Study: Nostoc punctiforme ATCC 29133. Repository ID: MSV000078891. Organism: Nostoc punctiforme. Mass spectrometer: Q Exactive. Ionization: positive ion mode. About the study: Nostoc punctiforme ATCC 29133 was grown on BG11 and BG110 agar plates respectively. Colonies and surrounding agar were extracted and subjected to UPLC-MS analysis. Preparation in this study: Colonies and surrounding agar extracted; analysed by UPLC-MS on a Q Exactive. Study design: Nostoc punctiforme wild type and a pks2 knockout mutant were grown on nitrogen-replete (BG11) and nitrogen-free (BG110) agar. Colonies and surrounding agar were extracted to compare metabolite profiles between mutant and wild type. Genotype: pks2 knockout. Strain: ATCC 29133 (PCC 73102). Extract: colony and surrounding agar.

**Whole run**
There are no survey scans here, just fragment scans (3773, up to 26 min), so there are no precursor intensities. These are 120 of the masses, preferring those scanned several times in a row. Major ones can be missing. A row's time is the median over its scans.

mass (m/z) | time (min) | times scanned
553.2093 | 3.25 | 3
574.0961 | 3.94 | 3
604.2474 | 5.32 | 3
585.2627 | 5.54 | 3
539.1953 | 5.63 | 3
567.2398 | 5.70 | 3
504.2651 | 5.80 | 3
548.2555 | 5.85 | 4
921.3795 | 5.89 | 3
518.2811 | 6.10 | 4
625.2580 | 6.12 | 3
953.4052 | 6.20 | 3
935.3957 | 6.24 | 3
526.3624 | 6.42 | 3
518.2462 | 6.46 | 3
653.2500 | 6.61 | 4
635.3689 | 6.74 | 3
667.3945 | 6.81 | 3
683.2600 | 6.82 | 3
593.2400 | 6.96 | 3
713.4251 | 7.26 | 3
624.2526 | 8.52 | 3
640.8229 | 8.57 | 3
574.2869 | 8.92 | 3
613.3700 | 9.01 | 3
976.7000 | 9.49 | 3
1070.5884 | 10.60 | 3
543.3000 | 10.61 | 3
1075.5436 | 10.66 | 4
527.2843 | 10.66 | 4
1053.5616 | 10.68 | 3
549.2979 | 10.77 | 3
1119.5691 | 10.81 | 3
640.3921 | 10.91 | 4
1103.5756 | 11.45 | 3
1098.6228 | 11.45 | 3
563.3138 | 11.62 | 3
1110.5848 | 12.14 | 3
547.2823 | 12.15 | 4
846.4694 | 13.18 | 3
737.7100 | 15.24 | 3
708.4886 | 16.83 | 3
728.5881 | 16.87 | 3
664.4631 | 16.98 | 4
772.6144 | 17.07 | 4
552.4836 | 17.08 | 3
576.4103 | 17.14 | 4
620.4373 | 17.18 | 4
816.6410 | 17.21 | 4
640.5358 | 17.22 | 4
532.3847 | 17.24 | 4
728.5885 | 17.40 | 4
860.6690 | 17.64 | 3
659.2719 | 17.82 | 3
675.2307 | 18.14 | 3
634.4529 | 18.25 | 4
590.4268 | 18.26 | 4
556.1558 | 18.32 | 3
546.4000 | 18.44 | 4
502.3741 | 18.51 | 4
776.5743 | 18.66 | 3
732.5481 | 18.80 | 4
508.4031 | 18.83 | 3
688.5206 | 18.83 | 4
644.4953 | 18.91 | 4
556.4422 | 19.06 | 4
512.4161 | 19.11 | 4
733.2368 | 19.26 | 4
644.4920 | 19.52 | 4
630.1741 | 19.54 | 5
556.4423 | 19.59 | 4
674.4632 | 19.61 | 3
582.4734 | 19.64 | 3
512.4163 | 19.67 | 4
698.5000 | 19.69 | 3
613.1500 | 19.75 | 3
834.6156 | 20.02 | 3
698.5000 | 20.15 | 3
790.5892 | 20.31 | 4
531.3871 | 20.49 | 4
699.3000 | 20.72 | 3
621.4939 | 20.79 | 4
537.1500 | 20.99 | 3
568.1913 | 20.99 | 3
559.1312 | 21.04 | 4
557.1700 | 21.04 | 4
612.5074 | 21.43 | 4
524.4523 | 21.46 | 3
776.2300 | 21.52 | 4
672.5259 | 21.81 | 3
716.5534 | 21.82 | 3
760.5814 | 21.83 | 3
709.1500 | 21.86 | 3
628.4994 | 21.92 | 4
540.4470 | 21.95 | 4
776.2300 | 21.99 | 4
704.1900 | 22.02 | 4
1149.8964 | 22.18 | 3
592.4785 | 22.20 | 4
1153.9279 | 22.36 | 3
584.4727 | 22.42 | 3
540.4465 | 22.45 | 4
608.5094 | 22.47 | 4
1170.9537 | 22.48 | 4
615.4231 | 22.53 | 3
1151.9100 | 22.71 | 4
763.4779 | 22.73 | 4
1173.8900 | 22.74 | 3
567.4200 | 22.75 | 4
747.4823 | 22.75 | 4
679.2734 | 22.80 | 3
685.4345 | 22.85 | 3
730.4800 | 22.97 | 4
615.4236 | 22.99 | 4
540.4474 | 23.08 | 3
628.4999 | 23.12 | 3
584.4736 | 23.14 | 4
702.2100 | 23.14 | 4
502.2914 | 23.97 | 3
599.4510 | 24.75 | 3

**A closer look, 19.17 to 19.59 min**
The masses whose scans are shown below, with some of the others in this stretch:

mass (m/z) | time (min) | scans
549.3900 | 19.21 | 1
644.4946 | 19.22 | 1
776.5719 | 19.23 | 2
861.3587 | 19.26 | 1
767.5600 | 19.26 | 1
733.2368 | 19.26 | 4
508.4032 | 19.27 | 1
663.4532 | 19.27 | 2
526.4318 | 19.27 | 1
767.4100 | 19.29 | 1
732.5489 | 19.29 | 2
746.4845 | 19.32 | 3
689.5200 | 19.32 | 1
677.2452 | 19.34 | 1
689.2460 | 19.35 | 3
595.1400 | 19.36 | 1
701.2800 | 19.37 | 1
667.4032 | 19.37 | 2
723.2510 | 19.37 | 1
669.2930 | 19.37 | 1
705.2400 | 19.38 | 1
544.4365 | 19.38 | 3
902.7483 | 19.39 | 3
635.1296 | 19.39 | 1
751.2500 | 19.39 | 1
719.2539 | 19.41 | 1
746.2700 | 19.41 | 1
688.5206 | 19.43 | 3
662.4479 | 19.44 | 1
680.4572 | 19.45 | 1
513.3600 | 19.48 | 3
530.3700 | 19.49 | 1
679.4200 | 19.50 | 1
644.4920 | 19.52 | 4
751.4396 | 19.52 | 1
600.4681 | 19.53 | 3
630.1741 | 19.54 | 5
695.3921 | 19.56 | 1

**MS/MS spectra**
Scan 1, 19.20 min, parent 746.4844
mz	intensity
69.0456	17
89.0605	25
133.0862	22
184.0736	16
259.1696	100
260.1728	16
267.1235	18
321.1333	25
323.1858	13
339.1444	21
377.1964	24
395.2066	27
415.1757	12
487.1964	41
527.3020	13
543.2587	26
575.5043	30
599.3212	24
Small ions: 89.0605 C4H9O2+, 69.0456 C3H5N2+. Possible markers: 89.0605 (polyethylene glycol unit).

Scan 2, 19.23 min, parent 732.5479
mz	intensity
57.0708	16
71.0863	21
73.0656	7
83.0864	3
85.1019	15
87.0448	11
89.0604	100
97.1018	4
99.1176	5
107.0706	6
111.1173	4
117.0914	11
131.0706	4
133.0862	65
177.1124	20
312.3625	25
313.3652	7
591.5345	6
The ion is C36H78NO13+. Likely class: Organooxygen compounds.
Peak assignments: 312.3625 C21H46N+ | 177.1124 C8H17O4+ | 133.0862 C6H13O3+ | 117.0914 C6H13O2+ | 111.1173 C8H15+ | 107.0706 C4H11O3+ | 99.1176 C7H15+ | 97.1018 C7H13+ | 89.0604 C4H9O2+ | 87.0448 C4H7O2+ | 85.1019 C6H13+ | 73.0656 C4H9O+ | 71.0863 C5H11+ | 57.0708 C4H9+

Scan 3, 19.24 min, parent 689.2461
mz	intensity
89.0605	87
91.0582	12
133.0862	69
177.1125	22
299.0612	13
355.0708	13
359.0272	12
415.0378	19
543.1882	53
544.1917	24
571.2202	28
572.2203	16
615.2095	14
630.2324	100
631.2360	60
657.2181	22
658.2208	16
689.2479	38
Mass differences fit C6H10O4 to 543.1882. Small ions: 89.0605 C4H9O2+. Possible markers: 89.0605 (polyethylene glycol unit).

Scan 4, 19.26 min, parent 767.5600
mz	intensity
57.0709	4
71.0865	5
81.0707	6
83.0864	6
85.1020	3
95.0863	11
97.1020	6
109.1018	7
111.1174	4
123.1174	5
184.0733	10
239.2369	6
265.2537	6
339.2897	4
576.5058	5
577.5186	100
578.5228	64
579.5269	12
Small ions: 109.1018 C8H13+, 97.1020 C7H13+, 95.0863 C7H11+, 83.0864 C6H11+, 81.0707 C6H9+.

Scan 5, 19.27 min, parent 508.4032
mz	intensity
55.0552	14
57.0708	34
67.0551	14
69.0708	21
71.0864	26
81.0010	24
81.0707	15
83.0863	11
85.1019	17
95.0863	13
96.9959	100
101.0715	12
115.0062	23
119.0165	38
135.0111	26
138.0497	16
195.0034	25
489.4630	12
Small ions: 101.0715 C4H9N2O+, 95.0863 C7H11+, 85.1019 C6H13+, 83.0863 C6H11+, 81.0707 C6H9+, 71.0864 C5H11+, 69.0708 C5H9+, 67.0551 C5H7+, 57.0708 C4H9+, 55.0552 C4H7+.

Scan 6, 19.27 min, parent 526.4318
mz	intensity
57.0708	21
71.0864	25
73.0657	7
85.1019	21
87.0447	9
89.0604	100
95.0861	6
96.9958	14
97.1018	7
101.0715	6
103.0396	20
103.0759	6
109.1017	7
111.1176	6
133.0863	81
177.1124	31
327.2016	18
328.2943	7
Tentatively CCCCCCCCCCCCCOCCOCCOCCOCCOCCOCCOCCO or a related isomer (C27H56O8, [M+NH4]+). Likely class: Organooxygen compounds.
Peak assignments: 327.2016 C14H31O8+ | 111.1176 C8H15+ | 109.1017 C8H13+ | 103.0759 C5H11O2+ | 103.0396 C4H7O3+ | 97.1018 C7H13+ | 95.0861 C7H11+ | 87.0447 C4H7O2+ | 85.1019 C6H13+ | 73.0657 C4H9O+ | 71.0864 C5H11+ | 57.0708 C4H9+
Structure candidates for C27H56O8 [M+NH4]+, most likely first: 38% CCCCCCCCCCCCCOCCOCCOCCOCCOCCOCCOCCO | 4% CC(C)CCCCCCCCCCOCCOCCOCCOCCOCCOCCOCCO | 58% not listed

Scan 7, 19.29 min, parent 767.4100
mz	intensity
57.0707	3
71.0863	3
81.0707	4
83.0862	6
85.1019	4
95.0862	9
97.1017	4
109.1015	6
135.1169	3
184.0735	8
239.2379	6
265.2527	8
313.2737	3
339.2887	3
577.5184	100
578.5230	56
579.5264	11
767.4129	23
Small ions: 109.1015 C8H13+, 95.0862 C7H11+, 83.0862 C6H11+.

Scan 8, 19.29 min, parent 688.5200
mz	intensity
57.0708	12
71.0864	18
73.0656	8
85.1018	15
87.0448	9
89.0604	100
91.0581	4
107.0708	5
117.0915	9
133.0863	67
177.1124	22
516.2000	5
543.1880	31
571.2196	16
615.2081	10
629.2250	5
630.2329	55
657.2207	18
Tentatively CCCCCCCCCCCCOCCOCCOCCOCCOCCOCCOCCOCCOCCOCCOCCO or a related isomer (C34H70O12, [M+NH4]+). Likely class: Organooxygen compounds.
Peak assignments: 177.1124 C8H17O4+ | 133.0863 C6H13O3+ | 117.0915 C6H13O2+ | 107.0708 C4H11O3+ | 89.0604 C4H9O2+ | 87.0448 C4H7O2+ | 85.1018 C6H13+ | 73.0656 C4H9O+ | 71.0864 C5H11+ | 57.0708 C4H9+
Structure candidates for C34H70O12 [M+NH4]+, most likely first: 24% CCCCCCCCCCCCOCCOCCOCCOCCOCCOCCOCCOCCOCCOCCOCCO | 76% not listed

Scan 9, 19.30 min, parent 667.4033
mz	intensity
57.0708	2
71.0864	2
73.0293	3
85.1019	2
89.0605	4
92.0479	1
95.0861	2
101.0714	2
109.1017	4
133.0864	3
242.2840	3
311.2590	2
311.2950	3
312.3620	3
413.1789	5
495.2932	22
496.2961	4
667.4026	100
Small ions: 109.1017 C8H13+, 101.0714 C4H9N2O+, 95.0861 C7H11+, 89.0605 C4H9O2+, 85.1019 C6H13+, 73.0293 C3H5O2+, 71.0864 C5H11+, 57.0708 C4H9+. Possible markers: 89.0605 (polyethylene glycol unit).

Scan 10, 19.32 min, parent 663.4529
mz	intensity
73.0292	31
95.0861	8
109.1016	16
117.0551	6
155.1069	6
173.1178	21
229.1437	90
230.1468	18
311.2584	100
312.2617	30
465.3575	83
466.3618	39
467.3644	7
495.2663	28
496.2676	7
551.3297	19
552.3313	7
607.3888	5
The ion is C42H64O4P+.

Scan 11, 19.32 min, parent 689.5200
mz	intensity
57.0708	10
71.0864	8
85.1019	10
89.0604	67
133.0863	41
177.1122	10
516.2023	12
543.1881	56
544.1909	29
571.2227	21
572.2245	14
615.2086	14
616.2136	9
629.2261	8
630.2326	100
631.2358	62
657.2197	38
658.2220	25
Small ions: 89.0604 C4H9O2+, 85.1019 C6H13+, 71.0864 C5H11+, 57.0708 C4H9+. Possible markers: 89.0604 (polyethylene glycol unit).

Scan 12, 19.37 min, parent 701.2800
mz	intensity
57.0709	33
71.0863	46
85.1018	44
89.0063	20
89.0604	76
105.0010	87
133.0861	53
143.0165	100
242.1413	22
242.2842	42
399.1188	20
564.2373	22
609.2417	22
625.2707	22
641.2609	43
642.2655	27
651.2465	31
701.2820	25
Mass differences fit C2H4O2 to 641.2609. Small ions: 89.0604 C4H9O2+, 85.1018 C6H13+, 71.0863 C5H11+, 57.0709 C4H9+. Possible markers: 89.0604 (polyethylene glycol unit).

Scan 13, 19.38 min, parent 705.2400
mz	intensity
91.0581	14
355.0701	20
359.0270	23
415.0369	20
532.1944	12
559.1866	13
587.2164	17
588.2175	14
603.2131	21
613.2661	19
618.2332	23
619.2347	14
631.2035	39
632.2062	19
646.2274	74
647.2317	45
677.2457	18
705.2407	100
Mass differences fit CO to 677.2457, C6H10O4 to 559.1866.

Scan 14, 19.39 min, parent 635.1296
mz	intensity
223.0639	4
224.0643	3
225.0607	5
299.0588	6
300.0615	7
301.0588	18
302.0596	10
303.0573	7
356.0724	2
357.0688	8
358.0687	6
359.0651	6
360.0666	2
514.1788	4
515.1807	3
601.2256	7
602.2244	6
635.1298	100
Unassigned.

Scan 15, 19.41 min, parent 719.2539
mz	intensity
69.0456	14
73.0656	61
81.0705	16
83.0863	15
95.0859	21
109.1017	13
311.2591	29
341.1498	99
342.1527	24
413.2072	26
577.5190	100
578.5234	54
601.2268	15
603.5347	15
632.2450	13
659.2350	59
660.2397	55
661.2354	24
Mass differences fit C2H4O2 to 659.2350. Small ions: 109.1017 C8H13+, 95.0859 C7H11+, 83.0863 C6H11+, 81.0705 C6H9+, 73.0656 C4H9O+, 69.0456 C3H5N2+.

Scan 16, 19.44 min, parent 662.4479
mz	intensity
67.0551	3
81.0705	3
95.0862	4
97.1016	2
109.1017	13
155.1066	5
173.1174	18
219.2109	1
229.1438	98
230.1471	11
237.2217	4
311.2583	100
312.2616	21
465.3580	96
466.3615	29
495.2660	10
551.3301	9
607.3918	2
Ion formula probably C34H64NO11+.
Peak assignments: 465.3580 C28H49O5+ | 311.2583 C19H35O3+ | 229.1438 C12H21O4+ | 173.1174 C9H17O3+ | 155.1066 C9H15O2+ | 109.1017 C8H13+

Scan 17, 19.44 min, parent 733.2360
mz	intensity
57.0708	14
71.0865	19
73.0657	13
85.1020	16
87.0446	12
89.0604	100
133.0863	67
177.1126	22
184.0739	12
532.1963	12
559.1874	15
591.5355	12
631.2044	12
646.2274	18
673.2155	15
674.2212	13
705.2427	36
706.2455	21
Mass differences fit CO to 705.2427, C2H4O2 to 673.2155. Small ions: 89.0604 C4H9O2+, 87.0446 C4H7O2+, 85.1020 C6H13+, 73.0657 C4H9O+, 71.0865 C5H11+, 57.0708 C4H9+. Possible markers: 89.0604 (polyethylene glycol unit).

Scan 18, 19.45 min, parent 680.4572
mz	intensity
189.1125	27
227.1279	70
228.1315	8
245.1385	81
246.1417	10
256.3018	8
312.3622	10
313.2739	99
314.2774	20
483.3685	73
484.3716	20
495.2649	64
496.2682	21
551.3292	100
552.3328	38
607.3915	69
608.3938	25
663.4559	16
Unknown.

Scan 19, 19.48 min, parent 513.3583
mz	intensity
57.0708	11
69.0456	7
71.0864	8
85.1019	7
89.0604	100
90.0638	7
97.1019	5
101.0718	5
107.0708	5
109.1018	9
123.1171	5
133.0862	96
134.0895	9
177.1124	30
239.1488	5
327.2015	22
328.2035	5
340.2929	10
Small ions: 123.1171 C9H15+, 109.1018 C8H13+, 101.0718 C4H9N2O+, 97.1019 C7H13+, 89.0604 C4H9O2+, 85.1019 C6H13+, 71.0864 C5H11+, 69.0456 C3H5N2+, 57.0708 C4H9+. Possible markers: 89.0604 (polyethylene glycol unit).

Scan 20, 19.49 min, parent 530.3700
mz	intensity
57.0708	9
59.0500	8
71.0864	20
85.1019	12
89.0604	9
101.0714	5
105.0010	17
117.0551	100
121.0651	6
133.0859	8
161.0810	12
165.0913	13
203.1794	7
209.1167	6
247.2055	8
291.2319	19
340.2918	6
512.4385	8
Tentatively CCCCCCCCCc1ccc(OCCOCCOCCOCCOCCOCC(=O)OC)cc1 or a related isomer (C28H48O8, [M+NH4]+).
Peak assignments: 291.2319 C19H31O2+ | 247.2055 C17H27O+ | 203.1794 C15H23+ | 165.0913 C10H13O2+ | 161.0810 C7H13O4+ | 121.0651 C8H9O+ | 117.0551 C5H9O3+ | 85.1019 C6H13+ | 71.0864 C5H11+ | 59.0500 C3H7O+ | 57.0708 C4H9+
Structure candidates for C28H48O8 [M+NH4]+, most likely first: 27% CCCCCCCCCc1ccc(OCCOCCOCCOCCOCCOCC(=O)OC)cc1 | 9% CCCCCCC(C)(C)c1ccc(OCCOCCOCCOCCOCCOCC(=O)OC)cc1 (in silico) | 64% not listed

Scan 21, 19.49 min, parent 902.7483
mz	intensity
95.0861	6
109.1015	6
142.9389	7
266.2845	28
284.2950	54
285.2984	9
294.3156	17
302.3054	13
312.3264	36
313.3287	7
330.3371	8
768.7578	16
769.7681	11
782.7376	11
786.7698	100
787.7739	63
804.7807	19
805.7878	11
Small ions: 109.1015 C8H13+, 95.0861 C7H11+.

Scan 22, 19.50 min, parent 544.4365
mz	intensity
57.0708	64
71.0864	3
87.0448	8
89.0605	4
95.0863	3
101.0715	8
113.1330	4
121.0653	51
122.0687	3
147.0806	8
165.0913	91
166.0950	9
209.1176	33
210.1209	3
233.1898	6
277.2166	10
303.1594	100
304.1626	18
Ion C34H58NO4+, likely [M+NH4]+ of C34H54O4; structure open.
Peak assignments: 303.1594 C18H23O4+ | 277.2166 C18H29O2+ | 233.1898 C16H25O+ | 209.1176 C12H17O3+ | 165.0913 C10H13O2+ | 147.0806 C10H11O+ | 121.0653 C8H9O+ | 87.0448 C4H7O2+ | 57.0708 C4H9+
Structure candidates for C34H54O4 [M+NH4]+, most likely first: 17% CC(C)(C)CC(C)(C)c1ccc(OCCOCCOCCOc2ccc(C(C)(C)CC(C)(C)C)cc2)cc1 (in silico) | 83% not listed

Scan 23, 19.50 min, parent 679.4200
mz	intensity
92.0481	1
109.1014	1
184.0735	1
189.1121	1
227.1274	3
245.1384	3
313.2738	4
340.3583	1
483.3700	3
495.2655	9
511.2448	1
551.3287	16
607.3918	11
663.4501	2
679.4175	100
Ion formula probably C39H60NaO8+. Another ion of the same compound would help confirm this.

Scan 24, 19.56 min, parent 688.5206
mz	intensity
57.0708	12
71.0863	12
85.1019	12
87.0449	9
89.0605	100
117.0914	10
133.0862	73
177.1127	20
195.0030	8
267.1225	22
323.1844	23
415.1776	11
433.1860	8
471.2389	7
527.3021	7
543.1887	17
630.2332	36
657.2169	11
Tentatively CCCCCCCCCCCCOCCOCCOCCOCCOCCOCCOCCOCCOCCOCCOCCO or a related isomer (C34H70O12, [M+NH4]+). Likely class: Organooxygen compounds.
Peak assignments: 267.1225 C14H19O5+ | 177.1127 C8H17O4+ | 133.0862 C6H13O3+ | 117.0914 C6H13O2+ | 89.0605 C4H9O2+ | 87.0449 C4H7O2+ | 85.1019 C6H13+ | 71.0863 C5H11+ | 57.0708 C4H9+
Structure candidates for C34H70O12 [M+NH4]+, most likely first: 38% CCCCCCCCCCCCOCCOCCOCCOCCOCCOCCOCCOCCOCCOCCOCCO | 12% CCCCCCCOCCOCCOCCOCCOCCOCCOCCOCCOCCOCCOCCOCCCCC | 3% CCCCCCOCCOCCOCCOCCOCCOCCOCCOCCOCCOCCOCCOCCCCCC | 47% not listed

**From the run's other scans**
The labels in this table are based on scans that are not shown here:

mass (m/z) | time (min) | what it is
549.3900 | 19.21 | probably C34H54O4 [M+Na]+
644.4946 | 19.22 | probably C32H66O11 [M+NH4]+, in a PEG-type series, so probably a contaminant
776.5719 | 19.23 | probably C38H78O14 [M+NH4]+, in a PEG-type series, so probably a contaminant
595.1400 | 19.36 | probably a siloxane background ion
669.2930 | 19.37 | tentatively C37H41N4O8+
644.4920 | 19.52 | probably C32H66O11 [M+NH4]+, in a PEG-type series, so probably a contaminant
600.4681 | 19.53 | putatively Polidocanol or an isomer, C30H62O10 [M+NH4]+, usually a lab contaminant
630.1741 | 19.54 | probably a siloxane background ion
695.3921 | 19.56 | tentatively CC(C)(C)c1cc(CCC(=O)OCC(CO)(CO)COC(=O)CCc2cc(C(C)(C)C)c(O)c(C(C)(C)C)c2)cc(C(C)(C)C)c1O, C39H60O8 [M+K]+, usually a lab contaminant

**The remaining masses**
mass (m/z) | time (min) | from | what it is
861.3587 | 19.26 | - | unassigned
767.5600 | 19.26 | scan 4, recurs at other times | unassigned (perhaps background, or a peak's tail)
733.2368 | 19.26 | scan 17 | unassigned
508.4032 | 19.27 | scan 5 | unassigned
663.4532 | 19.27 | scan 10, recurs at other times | probably C42H64O4P+ (perhaps background, or a peak's tail)
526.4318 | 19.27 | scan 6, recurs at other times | tentatively CCCCCCCCCCCCCOCCOCCOCCOCCOCCOCCOCCO or an isomer, C27H56O8 [M+NH4]+, usually a lab contaminant (perhaps background, or a peak's tail)
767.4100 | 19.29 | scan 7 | unassigned
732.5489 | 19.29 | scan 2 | C36H78NO13+, in a PEG-type series, so probably a contaminant
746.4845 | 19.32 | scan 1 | unassigned
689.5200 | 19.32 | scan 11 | unassigned
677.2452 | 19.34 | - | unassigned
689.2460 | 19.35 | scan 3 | unassigned
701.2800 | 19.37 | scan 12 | unassigned
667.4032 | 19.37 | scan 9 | unassigned
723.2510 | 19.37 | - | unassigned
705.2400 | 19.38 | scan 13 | unassigned
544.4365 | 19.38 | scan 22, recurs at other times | probably C34H54O4 [M+NH4]+ (perhaps background, or a peak's tail)
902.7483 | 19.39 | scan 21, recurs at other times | unassigned (perhaps background, or a peak's tail)
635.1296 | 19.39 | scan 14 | unassigned
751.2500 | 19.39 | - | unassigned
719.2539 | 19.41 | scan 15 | unassigned
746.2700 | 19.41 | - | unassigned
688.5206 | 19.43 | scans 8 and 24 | tentatively CCCCCCCCCCCCOCCOCCOCCOCCOCCOCCOCCOCCOCCOCCOCCO or an isomer, C34H70O12 [M+NH4]+, usually a lab contaminant
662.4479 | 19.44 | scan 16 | tentatively C34H64NO11+
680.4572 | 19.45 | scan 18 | unassigned
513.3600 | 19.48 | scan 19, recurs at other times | unassigned (perhaps background, or a peak's tail)
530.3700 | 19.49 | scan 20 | tentatively CCCCCCCCCc1ccc(OCCOCCOCCOCCOCCOCC(=O)OC)cc1 or an isomer, C28H48O8 [M+NH4]+, usually a lab contaminant
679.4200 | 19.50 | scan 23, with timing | probably [M+Na]+ of the molecule that gives 695.3921 (C39H60O8), usually a lab contaminant
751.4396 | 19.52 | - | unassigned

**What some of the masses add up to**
- At 19.56 min, 2 masses probably come from one molecule, tentatively CC(C)(C)c1cc(CCC(=O)OCC(CO)(CO)COC(=O)CCc2cc(C(C)(C)C)c(O)c(C(C)(C)C)c2)cc(C(C)(C)C)c1O (C39H60O8), usually a lab contaminant: 695.3921 [M+K]+ and 679.4200 [M+Na]+.